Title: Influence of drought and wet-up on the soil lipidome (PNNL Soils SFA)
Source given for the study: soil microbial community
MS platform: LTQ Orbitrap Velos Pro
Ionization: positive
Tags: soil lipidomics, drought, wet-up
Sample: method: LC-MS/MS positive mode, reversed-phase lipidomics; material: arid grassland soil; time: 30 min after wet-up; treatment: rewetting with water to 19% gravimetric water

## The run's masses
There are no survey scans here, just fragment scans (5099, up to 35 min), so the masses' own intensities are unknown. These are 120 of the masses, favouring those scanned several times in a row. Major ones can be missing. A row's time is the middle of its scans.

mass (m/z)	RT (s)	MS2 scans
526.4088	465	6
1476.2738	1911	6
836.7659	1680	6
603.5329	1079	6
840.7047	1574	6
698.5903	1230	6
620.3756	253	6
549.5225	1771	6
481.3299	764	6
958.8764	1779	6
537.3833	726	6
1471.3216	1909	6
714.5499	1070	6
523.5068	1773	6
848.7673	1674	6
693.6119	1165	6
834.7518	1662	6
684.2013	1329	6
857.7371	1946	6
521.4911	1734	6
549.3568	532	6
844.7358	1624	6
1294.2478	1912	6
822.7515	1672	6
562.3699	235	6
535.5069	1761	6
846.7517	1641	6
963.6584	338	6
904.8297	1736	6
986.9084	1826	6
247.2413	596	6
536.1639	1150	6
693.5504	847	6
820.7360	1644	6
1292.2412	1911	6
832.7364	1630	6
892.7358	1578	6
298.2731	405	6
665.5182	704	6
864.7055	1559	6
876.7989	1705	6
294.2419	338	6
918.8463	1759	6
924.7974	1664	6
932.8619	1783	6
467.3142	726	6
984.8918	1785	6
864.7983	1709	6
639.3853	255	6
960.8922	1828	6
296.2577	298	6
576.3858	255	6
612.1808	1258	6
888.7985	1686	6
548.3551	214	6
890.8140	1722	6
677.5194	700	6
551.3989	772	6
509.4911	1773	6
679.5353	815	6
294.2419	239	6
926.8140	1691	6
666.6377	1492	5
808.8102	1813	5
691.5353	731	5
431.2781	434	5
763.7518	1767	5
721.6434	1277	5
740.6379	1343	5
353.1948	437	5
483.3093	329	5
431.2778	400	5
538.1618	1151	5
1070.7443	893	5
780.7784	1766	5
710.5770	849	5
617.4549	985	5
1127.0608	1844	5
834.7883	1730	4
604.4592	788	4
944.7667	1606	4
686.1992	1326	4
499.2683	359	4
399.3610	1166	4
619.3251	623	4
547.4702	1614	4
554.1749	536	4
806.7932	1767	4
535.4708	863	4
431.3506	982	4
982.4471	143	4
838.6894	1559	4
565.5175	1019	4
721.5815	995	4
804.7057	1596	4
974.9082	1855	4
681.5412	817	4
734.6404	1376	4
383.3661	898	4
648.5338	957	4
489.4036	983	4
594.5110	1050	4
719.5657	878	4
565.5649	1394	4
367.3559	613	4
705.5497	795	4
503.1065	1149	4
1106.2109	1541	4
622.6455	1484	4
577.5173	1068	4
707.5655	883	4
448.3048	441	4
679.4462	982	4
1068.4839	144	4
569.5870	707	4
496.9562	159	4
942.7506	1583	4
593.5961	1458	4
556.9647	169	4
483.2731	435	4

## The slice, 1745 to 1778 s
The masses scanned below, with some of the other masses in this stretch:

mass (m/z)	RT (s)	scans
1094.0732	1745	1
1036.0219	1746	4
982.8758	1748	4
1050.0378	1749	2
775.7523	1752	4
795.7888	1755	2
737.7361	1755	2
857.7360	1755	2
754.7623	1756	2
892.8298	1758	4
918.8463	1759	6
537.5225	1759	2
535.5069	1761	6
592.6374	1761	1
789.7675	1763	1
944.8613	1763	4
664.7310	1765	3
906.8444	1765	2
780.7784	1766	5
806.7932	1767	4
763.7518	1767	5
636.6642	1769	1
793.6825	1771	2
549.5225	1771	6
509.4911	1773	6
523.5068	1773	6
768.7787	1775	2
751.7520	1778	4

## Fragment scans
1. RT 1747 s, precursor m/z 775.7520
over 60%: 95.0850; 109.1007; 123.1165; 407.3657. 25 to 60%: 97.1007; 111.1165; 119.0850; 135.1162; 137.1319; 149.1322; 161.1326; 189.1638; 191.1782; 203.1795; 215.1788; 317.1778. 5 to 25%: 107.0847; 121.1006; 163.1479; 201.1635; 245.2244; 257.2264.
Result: Tentative composition C51H99O4+. Another ion of the same compound would help confirm this.
Fragment ions: 407.3657: C30H47+ | 257.2264: C19H29+ | 215.1788: C16H23+ | 203.1795: C15H23+ | 201.1635: C15H21+ | 191.1782: C14H23+ | 189.1638: C14H21+ | 163.1479: C12H19+ | 161.1326: C12H17+ | 149.1322: C11H17+ | 137.1319: C10H17+ | 135.1162: C10H15+ | 123.1165: C9H15+ | 121.1006: C9H13+ | 119.0850: C9H11+ | 111.1165: C8H15+ | 109.1007: C8H13+ | 107.0847: C8H11+ | 97.1007: C7H13+ | 95.0850: C7H11+

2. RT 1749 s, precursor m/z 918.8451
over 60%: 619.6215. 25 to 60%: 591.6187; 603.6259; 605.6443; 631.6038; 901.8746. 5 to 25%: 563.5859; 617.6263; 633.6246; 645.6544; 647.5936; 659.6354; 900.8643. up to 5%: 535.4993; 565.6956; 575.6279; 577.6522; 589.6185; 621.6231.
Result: Tentative composition C58H112NO6+.

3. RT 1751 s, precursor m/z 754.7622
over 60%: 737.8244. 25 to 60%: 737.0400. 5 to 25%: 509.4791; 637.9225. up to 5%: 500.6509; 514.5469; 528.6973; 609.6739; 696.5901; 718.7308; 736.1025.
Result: Tentative composition C48H100NO4+. This scan alone may not settle the call.

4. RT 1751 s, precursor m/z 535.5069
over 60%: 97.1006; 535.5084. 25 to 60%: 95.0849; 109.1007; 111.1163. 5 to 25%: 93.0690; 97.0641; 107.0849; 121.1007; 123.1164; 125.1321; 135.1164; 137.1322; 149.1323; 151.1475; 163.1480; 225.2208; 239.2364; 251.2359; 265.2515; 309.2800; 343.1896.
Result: Tentative formulas, best first: C35H67O3+ 0.86. Under C35H67O3+: assigned product ions: 265.2515 C18H33O+, 251.2359 C17H31O+, 239.2364 C16H31O+, 225.2208 C15H29O+, 163.1480 C12H19+, 151.1475 C11H19+, 149.1323 C11H17+, 137.1322 C10H17+, 135.1164 C10H15+, 125.1321 C9H17+, 123.1164 C9H15+, 121.1007 C9H13+, 111.1163 C8H15+, 109.1007 C8H13+, 107.0849 C8H11+, 97.1006 C7H13+, 97.0641 C6H9O+, 95.0849 C7H11+, 93.0690 C7H9+.

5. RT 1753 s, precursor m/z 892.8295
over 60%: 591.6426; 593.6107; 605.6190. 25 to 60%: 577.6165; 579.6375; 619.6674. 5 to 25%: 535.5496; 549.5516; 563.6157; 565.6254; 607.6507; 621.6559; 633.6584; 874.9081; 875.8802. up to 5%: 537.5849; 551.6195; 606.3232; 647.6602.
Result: Tentative composition C56H110NO6+.
Fragment ions: 605.6190: C41H81O2+ | 591.6426: C41H83O+ | 565.6254: C39H81O+

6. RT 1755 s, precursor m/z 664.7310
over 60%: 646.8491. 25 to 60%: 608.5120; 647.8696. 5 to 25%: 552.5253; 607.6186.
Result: Likely inorganic or metal-containing ion.

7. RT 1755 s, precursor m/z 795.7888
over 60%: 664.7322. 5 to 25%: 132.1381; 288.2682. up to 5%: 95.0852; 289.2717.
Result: Tentative composition C50H103N2O4+. Another ion of the same compound would help confirm this.
Fragment ions: 664.7322: C45H94NO+ | 288.2682: C20H34N+ | 132.1381: C7H18NO+

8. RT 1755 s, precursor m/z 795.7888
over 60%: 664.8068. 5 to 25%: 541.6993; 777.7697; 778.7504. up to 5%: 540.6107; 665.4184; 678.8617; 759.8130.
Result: Tentative composition C50H103N2O4+. Another ion of the same compound would help confirm this. Some main peaks are unassigned, so the spectrum may be mixed.

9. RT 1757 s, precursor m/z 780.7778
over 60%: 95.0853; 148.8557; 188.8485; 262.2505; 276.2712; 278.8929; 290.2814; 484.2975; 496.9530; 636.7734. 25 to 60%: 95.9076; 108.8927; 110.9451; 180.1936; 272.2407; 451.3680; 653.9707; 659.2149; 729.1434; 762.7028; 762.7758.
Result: Tentative composition C50H102NO4+.

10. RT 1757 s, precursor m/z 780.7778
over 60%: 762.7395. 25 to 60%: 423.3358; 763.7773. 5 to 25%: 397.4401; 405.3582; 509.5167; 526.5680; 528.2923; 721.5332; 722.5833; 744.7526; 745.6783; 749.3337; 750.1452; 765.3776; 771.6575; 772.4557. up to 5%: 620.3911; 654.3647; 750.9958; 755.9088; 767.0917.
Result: Tentative composition C50H102NO4+.

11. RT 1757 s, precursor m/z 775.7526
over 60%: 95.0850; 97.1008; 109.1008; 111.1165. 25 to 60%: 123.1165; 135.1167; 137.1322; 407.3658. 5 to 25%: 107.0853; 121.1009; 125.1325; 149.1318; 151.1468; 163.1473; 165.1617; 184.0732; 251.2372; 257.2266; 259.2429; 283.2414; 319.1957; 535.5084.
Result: Fragments with one fitting formula: 163.1473 C12H19+, 149.1318 C11H17+, 137.1322 C10H17+, 135.1167 C10H15+, 125.1325 C9H17+, 123.1165 C9H15+, 121.1009 C9H13+, 111.1165 C8H15+, 109.1008 C8H13+, 107.0853 C8H11+, 97.1008 C7H13+, 95.0850 C7H11+.

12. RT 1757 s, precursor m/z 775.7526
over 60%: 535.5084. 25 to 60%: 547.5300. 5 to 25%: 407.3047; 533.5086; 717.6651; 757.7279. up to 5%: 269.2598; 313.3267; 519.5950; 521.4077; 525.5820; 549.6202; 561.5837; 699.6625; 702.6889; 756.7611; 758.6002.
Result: Tentative composition C51H99O4+. Another ion of the same compound would help confirm this.
Fragment ions: 535.5084: C35H67O3+

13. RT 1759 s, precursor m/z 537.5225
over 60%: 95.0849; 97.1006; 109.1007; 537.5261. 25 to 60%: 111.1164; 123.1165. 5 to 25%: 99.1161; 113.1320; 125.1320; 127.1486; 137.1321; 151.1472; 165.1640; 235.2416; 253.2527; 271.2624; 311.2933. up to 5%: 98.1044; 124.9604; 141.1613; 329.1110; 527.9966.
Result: Tentative formulas, best first: C35H69O3+ 0.83. If right, neutral C35H68O3, [M+H]+. Under C35H69O3+: assigned product ions: 311.2933 C20H39O2+, 271.2624 C17H35O2+, 253.2527 C17H33O+, 235.2416 C17H31+, 165.1640 C12H21+, 151.1472 C11H19+, 137.1321 C10H17+, 127.1486 C9H19+, 125.1320 C9H17+, 123.1165 C9H15+, 113.1320 C8H17+, 111.1164 C8H15+, 109.1007 C8H13+, 99.1161 C7H15+, 97.1006 C7H13+, 95.0849 C7H11+.

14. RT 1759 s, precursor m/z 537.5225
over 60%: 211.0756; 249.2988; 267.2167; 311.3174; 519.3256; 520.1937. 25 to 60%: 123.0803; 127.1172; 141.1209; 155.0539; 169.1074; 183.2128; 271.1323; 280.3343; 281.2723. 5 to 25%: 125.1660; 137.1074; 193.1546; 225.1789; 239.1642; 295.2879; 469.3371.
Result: Fragments with one fitting formula: 169.1074 C7H13N4O+, 137.1074 C8H13N2+, 123.0803 C8H11O+.

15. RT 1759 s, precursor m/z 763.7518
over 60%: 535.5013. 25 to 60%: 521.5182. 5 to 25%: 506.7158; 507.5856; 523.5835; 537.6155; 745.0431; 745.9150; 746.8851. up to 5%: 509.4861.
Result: Tentative composition C50H99O4+. This scan alone may not settle the call.

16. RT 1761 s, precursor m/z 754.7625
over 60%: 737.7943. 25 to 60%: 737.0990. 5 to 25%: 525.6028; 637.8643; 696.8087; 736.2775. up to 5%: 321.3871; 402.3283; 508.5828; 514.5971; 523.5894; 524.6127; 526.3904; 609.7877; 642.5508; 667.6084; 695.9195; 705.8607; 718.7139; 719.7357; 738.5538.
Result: Tentative composition C48H100NO4+. This scan alone may not settle the call.

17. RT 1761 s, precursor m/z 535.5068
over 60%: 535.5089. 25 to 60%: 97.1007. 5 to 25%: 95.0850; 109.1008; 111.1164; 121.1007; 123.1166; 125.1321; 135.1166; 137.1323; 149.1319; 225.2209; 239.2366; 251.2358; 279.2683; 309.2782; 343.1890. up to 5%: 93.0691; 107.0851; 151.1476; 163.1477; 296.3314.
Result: Tentative formulas, best first: C35H67O3+ 0.82. Under C35H67O3+: fragments: 309.2782 C20H37O2+, 279.2683 C19H35O+, 251.2358 C17H31O+, 239.2366 C16H31O+, 225.2209 C15H29O+, 163.1477 C12H19+, 151.1476 C11H19+, 149.1319 C11H17+, 137.1323 C10H17+, 135.1166 C10H15+, 125.1321 C9H17+, 123.1166 C9H15+, 121.1007 C9H13+, 111.1164 C8H15+, 109.1008 C8H13+, 107.0851 C8H11+, 97.1007 C7H13+, 95.0850 C7H11+, 93.0691 C7H9+.

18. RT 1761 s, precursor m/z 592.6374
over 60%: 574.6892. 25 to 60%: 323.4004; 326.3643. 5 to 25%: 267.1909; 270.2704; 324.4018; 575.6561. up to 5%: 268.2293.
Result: Tentative composition C40H82NO+. This scan alone may not settle the call.

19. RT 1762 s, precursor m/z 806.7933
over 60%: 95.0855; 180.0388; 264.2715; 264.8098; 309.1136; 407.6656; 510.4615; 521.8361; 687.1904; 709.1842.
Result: Tentative composition C52H104NO4+.

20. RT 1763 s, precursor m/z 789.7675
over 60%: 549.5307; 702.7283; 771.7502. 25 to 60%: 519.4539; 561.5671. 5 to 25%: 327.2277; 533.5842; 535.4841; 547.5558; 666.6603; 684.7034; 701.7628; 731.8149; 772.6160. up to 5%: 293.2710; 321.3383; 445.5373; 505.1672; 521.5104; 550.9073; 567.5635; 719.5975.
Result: Tentative composition C52H101O4+. Another ion of the same compound would help confirm this.

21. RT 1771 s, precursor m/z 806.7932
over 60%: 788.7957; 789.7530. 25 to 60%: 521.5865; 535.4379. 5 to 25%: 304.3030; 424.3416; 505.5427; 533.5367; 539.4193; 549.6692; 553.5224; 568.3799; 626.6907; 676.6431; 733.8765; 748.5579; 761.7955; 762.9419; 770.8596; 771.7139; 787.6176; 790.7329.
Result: Tentative composition C52H104NO4+. This scan alone may not settle the call.

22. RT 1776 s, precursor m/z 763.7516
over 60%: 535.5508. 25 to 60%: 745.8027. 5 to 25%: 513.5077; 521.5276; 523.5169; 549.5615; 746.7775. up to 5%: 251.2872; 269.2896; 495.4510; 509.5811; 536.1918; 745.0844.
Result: Tentative composition C50H99O4+. Some main peaks are unassigned, so the spectrum may be mixed.

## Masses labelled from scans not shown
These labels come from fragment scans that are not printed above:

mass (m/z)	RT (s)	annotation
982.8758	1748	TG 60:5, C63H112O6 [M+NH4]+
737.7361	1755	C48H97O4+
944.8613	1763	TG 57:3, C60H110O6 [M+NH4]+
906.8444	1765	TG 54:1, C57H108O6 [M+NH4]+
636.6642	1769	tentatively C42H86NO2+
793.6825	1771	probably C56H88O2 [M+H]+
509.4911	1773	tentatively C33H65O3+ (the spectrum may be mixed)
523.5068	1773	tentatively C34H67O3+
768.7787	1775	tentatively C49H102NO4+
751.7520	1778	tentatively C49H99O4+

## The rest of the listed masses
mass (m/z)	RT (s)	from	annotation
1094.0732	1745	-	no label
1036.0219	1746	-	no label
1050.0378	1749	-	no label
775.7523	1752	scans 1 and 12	tentatively C51H99O4+
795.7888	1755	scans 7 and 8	tentatively C50H103N2O4+
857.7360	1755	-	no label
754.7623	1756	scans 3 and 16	tentatively C48H100NO4+
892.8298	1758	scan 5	tentatively C56H110NO6+
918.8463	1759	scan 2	tentatively C58H112NO6+
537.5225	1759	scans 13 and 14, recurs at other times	no label (perhaps background, or a peak's tail)
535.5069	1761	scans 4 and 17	no label
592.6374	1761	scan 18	tentatively C40H82NO+
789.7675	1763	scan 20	tentatively C52H101O4+
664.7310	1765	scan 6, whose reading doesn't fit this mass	no label
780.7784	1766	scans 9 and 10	tentatively C50H102NO4+
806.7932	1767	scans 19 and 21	tentatively C52H104NO4+
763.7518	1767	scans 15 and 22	tentatively C50H99O4+
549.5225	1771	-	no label